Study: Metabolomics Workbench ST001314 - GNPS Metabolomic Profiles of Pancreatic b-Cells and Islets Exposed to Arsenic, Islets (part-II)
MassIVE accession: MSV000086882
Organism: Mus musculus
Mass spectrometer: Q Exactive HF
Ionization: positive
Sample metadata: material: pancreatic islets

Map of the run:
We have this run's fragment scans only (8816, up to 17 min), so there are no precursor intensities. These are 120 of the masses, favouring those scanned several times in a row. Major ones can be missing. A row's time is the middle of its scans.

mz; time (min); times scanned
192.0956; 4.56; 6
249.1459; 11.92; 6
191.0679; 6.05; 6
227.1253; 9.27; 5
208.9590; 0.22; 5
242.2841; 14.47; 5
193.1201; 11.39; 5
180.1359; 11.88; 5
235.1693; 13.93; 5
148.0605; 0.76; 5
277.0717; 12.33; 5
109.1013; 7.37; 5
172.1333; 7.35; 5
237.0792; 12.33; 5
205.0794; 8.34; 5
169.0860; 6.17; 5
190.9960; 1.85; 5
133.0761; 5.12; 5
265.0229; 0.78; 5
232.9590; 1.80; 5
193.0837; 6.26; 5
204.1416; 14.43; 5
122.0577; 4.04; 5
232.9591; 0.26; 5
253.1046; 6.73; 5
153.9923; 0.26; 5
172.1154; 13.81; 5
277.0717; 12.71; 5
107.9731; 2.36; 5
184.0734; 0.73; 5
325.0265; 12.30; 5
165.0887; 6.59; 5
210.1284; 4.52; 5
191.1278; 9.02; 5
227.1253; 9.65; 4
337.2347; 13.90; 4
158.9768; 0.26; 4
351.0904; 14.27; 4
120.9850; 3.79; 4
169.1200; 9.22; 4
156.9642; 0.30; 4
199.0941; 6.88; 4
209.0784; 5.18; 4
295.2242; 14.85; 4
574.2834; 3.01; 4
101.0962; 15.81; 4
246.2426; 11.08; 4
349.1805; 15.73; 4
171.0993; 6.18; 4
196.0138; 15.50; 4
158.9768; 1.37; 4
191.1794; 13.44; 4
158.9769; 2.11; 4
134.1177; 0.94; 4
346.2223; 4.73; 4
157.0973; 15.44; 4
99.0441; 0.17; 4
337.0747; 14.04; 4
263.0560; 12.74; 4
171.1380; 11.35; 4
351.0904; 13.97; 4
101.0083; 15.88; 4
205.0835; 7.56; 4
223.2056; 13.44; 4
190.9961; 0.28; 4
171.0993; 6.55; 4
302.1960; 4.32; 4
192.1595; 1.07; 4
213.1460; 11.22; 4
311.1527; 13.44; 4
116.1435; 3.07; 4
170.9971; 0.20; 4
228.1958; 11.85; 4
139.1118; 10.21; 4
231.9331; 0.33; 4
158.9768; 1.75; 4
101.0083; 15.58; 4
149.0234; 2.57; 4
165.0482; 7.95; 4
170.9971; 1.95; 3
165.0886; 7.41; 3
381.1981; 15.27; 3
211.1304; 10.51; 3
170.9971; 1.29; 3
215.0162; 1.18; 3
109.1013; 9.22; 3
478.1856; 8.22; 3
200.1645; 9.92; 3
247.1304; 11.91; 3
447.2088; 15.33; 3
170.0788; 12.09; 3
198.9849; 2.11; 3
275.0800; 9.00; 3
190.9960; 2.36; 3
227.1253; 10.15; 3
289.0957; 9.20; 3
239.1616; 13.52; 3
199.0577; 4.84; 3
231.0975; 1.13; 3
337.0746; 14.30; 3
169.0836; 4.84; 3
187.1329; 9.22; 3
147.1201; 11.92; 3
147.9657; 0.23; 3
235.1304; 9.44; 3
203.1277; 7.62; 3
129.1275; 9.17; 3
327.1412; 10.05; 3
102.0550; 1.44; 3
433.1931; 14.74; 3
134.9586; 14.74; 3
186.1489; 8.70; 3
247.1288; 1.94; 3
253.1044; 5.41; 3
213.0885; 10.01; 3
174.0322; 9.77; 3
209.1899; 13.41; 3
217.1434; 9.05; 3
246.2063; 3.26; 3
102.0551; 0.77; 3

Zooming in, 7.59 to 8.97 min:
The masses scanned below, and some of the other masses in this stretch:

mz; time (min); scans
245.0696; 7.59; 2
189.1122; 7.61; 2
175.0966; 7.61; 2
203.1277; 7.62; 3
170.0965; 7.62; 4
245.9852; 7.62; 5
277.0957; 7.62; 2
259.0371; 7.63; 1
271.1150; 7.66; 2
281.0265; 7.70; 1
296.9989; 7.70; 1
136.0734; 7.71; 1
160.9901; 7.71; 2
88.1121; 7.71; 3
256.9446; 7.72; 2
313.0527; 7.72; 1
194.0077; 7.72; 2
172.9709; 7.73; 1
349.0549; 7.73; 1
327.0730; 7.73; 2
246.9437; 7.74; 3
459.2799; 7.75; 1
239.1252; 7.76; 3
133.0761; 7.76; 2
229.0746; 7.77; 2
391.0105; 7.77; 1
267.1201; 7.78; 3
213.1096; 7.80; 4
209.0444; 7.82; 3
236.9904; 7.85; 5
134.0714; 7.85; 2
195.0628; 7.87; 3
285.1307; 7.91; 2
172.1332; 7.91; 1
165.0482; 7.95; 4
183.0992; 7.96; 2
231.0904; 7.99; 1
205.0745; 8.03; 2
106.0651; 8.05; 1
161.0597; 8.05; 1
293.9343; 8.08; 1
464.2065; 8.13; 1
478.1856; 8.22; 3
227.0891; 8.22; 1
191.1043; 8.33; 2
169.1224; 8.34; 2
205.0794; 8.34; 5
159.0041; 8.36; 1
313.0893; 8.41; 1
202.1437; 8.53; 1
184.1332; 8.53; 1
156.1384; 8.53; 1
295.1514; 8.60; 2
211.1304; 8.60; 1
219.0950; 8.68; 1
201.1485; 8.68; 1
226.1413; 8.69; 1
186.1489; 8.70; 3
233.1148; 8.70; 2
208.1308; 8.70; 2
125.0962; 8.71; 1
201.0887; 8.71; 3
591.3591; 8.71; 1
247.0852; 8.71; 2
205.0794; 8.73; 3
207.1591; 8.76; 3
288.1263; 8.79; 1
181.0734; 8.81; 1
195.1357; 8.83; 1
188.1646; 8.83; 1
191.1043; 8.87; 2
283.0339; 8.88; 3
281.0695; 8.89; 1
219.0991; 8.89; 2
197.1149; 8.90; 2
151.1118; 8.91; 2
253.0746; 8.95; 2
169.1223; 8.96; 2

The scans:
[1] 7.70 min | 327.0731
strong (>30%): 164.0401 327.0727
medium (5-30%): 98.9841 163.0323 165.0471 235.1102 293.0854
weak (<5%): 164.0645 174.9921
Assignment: Tentative composition C16H15N4S2+. Confidence 0.84.
Assigned peaks:
- 163.0323 C8H7N2S+
- 164.0401 C8H8N2S+•
- 165.0471 C8H9N2S+
- 293.0854 C16H13N4S+
- 327.0727 precursor

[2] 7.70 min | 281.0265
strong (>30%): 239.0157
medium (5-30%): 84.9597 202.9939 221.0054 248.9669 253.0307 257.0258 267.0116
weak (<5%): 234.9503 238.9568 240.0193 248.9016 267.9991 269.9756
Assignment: [M+Na]+ of C10H10O8; a weak lead is Aceglatone, CC(=O)OC1C(=O)OC2C(OC(C)=O)C(=O)OC12 or something close to it. Confidence 0.51.
Structure candidates for C10H10O8 [M+Na]+, most likely first:
- Aceglatone, CC(=O)OC1C(=O)OC2C(OC(C)=O)C(=O)OC12 0.42
- CC(=O)OC(=O)CC(=O)C(=O)CC(=O)OC(C)=O (in silico) 0.03
- none of these 0.55
Assigned peaks:
- 221.0054 C8H6NaO6+
- 239.0157 C8H8NaO7+
- 267.0116 C9H8NaO8+

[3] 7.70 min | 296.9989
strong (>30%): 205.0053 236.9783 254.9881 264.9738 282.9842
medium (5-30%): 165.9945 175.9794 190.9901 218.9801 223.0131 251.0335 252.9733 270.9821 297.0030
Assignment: Precursor loses CH4O to 264.9738, C2H2O to 254.9881, C2H4O2 to 236.9783.

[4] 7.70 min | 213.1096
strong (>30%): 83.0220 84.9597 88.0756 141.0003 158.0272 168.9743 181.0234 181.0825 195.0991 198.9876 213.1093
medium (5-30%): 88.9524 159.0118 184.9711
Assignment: Tentative composition C9H18NaO4+. This spectrum alone may not be enough to confirm it. Some main peaks are unassigned, so the spectrum may be mixed.

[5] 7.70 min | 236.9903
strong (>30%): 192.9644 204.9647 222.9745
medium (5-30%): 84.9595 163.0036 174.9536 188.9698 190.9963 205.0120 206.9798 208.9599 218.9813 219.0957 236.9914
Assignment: Reads as inorganic or metal-containing ion. Confidence 0.80.

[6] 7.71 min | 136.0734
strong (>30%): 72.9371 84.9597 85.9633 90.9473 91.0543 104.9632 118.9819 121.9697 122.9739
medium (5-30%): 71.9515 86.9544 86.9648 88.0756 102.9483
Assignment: Reads as inorganic or metal-containing ion. Confidence 0.80.

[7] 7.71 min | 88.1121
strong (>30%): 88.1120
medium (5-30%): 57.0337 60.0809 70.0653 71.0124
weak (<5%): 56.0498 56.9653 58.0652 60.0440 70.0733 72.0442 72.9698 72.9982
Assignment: Ion C5H14N+, likely [M+H]+ of C5H13N; structure open.

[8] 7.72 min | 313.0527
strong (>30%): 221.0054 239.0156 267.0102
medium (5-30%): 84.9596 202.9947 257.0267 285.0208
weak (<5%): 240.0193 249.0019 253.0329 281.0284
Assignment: Precursor loses C2H4 to 285.0208, C2H6O to 267.0102. Formula candidates: C17H13O4S+ 0.61. The first would be C17H12O4S as [M+H]+. Under C17H13O4S+: assigned product ions: 285.0208 C15H9O4S+, 257.0267 C14H9O3S+.

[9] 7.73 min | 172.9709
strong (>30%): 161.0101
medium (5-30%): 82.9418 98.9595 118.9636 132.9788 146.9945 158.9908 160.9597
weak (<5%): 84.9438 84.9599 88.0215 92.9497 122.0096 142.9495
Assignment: Reads as inorganic or metal-containing ion. Confidence 0.80.

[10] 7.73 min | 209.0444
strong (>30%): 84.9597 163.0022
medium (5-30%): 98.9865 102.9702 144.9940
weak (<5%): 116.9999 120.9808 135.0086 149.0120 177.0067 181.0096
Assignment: Likely calcium adduct ion: CaC5H12N3O2Na+. Confidence 0.66.

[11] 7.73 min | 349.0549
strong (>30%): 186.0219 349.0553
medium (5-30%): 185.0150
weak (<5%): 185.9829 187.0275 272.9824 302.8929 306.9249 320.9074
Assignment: Tentative composition C16H14N4NaS2+. Another ion of the same compound would help confirm this. Confidence 0.82.
Assigned peaks:
- 185.0150 C8H6N2NaS+
- 349.0553 precursor

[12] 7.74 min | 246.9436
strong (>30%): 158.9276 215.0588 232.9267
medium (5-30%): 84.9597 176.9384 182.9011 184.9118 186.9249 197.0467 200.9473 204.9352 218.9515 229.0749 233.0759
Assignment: Reads as inorganic or metal-containing ion. Confidence 0.80.

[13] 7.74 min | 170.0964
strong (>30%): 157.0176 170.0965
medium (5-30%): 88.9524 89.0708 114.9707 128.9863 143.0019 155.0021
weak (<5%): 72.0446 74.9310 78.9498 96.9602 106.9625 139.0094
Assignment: Tentative composition C12H12N+. Some main peaks are unassigned, so the spectrum may be mixed.

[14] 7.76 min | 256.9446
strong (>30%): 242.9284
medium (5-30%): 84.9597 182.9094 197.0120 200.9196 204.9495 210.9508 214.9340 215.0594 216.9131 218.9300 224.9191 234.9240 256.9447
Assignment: Reads as inorganic or metal-containing ion. Confidence 0.80.

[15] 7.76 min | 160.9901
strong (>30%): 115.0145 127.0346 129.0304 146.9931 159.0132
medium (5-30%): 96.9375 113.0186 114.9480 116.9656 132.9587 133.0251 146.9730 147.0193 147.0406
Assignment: Likely magnesium adduct ion: MgC7H5OS+. Confidence 0.63.

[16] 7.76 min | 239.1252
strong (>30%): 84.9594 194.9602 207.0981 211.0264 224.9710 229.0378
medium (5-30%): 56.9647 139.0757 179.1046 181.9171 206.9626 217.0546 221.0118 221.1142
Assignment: Precursor loses H2O to 221.1142, CH4O to 207.0981, C2H4O2 to 179.1046.

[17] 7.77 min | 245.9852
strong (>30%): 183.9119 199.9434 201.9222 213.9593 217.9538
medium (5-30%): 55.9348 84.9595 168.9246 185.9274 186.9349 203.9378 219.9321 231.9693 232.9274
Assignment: Reads as inorganic or metal-containing ion. Confidence 0.80.

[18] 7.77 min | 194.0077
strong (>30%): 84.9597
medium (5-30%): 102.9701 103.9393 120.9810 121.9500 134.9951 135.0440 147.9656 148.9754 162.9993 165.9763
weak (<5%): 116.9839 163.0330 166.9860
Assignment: Reads as inorganic or metal-containing ion. Confidence 0.80.

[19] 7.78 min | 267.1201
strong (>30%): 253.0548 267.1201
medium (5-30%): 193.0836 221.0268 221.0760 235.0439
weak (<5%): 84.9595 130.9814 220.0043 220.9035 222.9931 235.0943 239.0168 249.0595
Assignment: Tentative composition C12H20NaO5+.

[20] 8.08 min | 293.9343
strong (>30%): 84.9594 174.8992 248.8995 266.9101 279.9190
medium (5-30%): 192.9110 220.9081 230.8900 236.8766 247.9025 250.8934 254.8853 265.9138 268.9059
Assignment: Reads as inorganic or metal-containing ion. Confidence 0.80.

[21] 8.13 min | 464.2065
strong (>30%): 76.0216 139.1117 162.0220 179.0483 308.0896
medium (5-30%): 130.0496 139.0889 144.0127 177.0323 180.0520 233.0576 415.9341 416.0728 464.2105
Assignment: Ion C19H34N3O8S+, likely [M+H]+ of C19H33N3O8S; structure open. Confidence 0.98. Likely class: Carboxylic acids and derivatives.
Structure candidates for C19H33N3O8S [M+H]+, most likely first:
- GSHNA, CCCCCC1OC(O)CC1SCC(NC(=O)CCC(N)C(=O)O)C(=O)NCC(=O)O 0.43
- 4-hydroxynonenal glutathione, CCCCCC(O)C(CC=O)SCC(NC(=O)CCC(N)C(=O)O)C(=O)NCC(=O)O 0.22
- CCCCCC(O)CC=C(O)NC(CCC(=O)NC(CS)C(=O)NCC(=O)O)C(=O)O 0.03
- none of these 0.32
Assigned peaks:
- 76.0216 C2H6NS+
- 130.0496 C5H8NO3+
- 139.1117 C9H15O+
- 162.0220 C5H8NO3S+
- 177.0323 C5H9N2O3S+
- 464.2105 precursor

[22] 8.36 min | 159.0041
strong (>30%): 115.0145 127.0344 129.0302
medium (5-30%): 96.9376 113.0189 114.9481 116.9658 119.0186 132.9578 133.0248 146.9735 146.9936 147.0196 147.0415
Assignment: Precursor loses CO2 to 115.0145.

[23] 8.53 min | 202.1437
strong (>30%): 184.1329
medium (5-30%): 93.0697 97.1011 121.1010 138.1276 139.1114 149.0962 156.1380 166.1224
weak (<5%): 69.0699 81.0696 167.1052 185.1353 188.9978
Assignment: Tentatively 10-amino-10-oxodecanoic acid, NC(=O)CCCCCCCCC(=O)O (C10H19NO3, [M+H]+). Confidence 0.62. Likely class: Fatty Acyls.
Structure candidates for C10H19NO3 [M+H]+, most likely first:
- 10-amino-10-oxodecanoic acid, NC(=O)CCCCCCCCC(=O)O 0.62
- 8-amino-3,6-dimethyl-8-oxooctanoic acid, CC(CCC(C)CC(=O)O)CC(N)=O 0.08
- none of these 0.30
Assigned peaks:
- 69.0699 C5H9+
- 81.0696 C6H9+
- 93.0697 C7H9+
- 97.1011 C7H13+
- 121.1010 C9H13+
- 138.1276 C9H16N+
- 139.1114 C9H15O+
- 149.0962 C10H13O+
- 156.1380 C9H18NO+
- 166.1224 C10H16NO+
- 184.1329 C10H18NO2+

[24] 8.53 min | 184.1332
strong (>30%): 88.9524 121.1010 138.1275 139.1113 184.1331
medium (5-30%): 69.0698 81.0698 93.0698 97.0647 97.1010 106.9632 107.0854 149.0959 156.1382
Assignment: Appears at about the same time as scan 23, and the two masses fit one molecule, C10H19NO3, as [M+H]+ there and [M+H-H2O]+ here. That would make the ion C10H18NO2+.
Assigned peaks:
- 69.0698 C5H9+
- 81.0698 C6H9+
- 93.0698 C7H9+
- 97.0647 C6H9O+
- 97.1010 C7H13+
- 107.0854 C8H11+
- 121.1010 C9H13+
- 138.1275 C9H16N+
- 139.1113 C9H15O+
- 149.0959 C10H13O+
- 156.1382 C9H18NO+
- 184.1331 precursor

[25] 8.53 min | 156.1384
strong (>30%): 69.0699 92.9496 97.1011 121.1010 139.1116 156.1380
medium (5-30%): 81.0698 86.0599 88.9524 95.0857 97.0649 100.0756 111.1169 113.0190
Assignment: Tentative composition C9H18NO+. Confidence 0.90.
Assigned peaks:
- 69.0699 C5H9+
- 81.0698 C6H9+
- 86.0599 C4H8NO+
- 95.0857 C7H11+
- 97.0649 C6H9O+
- 97.1011 C7H13+
- 100.0756 C5H10NO+
- 111.1169 C8H15+
- 121.1010 C9H13+
- 139.1116 C9H15O+
- 156.1380 precursor

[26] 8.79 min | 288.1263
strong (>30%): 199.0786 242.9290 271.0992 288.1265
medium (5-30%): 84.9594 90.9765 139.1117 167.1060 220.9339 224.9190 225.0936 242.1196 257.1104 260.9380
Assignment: Composition C13H22NO4S+; not identified further. Confidence 0.93. Likely class: Carboxylic acids and derivatives.
Assigned peaks:
- 139.1117 C9H15O+
- 167.1060 C10H15O2+
- 199.0786 C10H15O2S+
- 225.0936 C12H17O2S+
- 271.0992 C13H19O4S+
- 288.1265 precursor

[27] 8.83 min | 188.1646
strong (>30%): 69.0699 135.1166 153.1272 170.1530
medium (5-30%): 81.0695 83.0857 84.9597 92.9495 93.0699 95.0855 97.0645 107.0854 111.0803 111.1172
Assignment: Composition C10H22NO2+; not identified further. Confidence 1.00.
Assigned peaks:
- 69.0699 C5H9+
- 81.0695 C6H9+
- 83.0857 C6H11+
- 93.0699 C7H9+
- 95.0855 C7H11+
- 97.0645 C6H9O+
- 107.0854 C8H11+
- 111.0803 C7H11O+
- 111.1172 C8H15+
- 135.1166 C10H15+
- 153.1272 C10H17O+
- 170.1530 C10H20NO+

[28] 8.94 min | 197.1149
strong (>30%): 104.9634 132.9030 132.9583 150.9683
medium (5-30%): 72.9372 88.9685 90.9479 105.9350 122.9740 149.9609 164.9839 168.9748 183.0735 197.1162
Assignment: Reads as inorganic or metal-containing ion. Confidence 0.80.

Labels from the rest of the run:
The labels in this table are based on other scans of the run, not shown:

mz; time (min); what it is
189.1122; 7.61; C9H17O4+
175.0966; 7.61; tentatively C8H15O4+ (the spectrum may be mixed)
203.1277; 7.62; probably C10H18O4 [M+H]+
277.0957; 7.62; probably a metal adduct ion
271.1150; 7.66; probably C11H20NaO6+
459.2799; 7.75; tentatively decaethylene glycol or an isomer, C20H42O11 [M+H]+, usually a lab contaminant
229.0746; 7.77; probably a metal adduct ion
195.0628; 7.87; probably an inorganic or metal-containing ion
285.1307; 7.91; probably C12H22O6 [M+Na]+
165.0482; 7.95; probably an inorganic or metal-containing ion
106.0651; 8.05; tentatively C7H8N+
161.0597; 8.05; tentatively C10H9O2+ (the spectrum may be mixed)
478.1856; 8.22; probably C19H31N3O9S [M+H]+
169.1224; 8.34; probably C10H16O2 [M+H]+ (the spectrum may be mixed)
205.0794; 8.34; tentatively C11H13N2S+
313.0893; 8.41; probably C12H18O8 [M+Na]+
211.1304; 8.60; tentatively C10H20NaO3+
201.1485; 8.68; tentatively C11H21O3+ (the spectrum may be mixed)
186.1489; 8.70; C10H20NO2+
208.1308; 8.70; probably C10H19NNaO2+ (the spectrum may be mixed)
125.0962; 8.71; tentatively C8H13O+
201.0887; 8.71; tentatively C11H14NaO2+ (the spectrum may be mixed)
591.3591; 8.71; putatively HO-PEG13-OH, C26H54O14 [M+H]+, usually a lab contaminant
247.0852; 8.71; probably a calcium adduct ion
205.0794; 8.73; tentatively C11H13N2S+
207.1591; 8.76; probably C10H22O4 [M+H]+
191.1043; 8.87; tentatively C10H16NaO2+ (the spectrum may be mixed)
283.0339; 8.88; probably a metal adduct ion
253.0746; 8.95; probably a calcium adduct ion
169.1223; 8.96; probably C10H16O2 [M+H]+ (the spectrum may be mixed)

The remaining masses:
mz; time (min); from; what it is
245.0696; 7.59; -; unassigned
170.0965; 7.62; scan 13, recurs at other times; tentatively C12H12N+ (the spectrum may be mixed) (perhaps background, or a peak's tail)
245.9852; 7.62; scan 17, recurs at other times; probably an inorganic or metal-containing ion (perhaps background, or a peak's tail)
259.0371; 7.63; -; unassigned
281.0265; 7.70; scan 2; tentatively Aceglatone or an isomer, C10H10O8 [M+Na]+
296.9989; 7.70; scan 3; unassigned
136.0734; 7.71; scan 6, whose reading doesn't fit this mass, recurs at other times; unassigned (perhaps background, or a peak's tail)
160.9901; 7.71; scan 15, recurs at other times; probably a magnesium adduct ion (perhaps background, or a peak's tail)
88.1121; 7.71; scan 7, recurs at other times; probably C5H13N [M+H]+ (perhaps background, or a peak's tail)
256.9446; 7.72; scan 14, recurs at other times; probably an inorganic or metal-containing ion (perhaps background, or a peak's tail)
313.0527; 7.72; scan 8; unassigned
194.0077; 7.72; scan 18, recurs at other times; probably an inorganic or metal-containing ion (perhaps background, or a peak's tail)
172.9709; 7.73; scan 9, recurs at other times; probably an inorganic or metal-containing ion (perhaps background, or a peak's tail)
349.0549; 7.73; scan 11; tentatively C16H14N4NaS2+
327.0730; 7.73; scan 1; tentatively C16H15N4S2+
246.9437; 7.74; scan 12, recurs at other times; probably an inorganic or metal-containing ion (perhaps background, or a peak's tail)
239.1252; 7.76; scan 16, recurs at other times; unassigned (perhaps background, or a peak's tail)
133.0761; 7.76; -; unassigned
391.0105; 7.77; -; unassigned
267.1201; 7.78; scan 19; tentatively C12H20NaO5+
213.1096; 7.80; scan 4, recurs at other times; tentatively C9H18NaO4+ (the spectrum may be mixed) (perhaps background, or a peak's tail)
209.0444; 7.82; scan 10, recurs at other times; probably a calcium adduct ion (perhaps background, or a peak's tail)
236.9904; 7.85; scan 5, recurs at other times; probably an inorganic or metal-containing ion (perhaps background, or a peak's tail)
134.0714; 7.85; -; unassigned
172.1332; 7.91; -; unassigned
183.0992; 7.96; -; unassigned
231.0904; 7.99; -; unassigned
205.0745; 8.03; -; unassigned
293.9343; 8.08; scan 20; probably an inorganic or metal-containing ion
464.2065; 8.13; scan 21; probably C19H33N3O8S [M+H]+
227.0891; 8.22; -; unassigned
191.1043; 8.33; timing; probably [M+Na]+ of the molecule that gives 169.1224 (C10H16O2)
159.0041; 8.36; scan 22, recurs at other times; unassigned (perhaps background, or a peak's tail)
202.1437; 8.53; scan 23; tentatively 10-amino-10-oxodecanoic acid, C10H19NO3 [M+H]+
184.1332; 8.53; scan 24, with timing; probably [M+H-H2O]+ of the molecule that gives 202.1437 (tentatively 10-amino-10-oxodecanoic acid)
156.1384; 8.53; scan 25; tentatively C9H18NO+
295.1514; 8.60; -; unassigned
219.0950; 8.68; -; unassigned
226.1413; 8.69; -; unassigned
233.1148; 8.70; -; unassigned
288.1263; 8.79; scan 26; C13H22NO4S+
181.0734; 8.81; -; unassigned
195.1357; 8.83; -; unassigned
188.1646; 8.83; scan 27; C10H22NO2+
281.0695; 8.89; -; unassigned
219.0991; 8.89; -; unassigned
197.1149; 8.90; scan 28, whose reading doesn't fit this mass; unassigned
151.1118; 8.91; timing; probably [M+H-H2O]+ of the molecule that gives 169.1223 (C10H16O2)

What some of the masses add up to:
- At 8.34 min, 2 masses probably come from one molecule, C10H16O2: 169.1224 [M+H]+ and 191.1043 [M+Na]+.
- At 8.53 min, 2 masses probably come from one molecule, tentatively 10-amino-10-oxodecanoic acid (C10H19NO3): 202.1437 [M+H]+ and 184.1332 [M+H-H2O]+.
- At 8.96 min, 2 masses probably come from one molecule, C10H16O2: 169.1223 [M+H]+ and 151.1118 [M+H-H2O]+.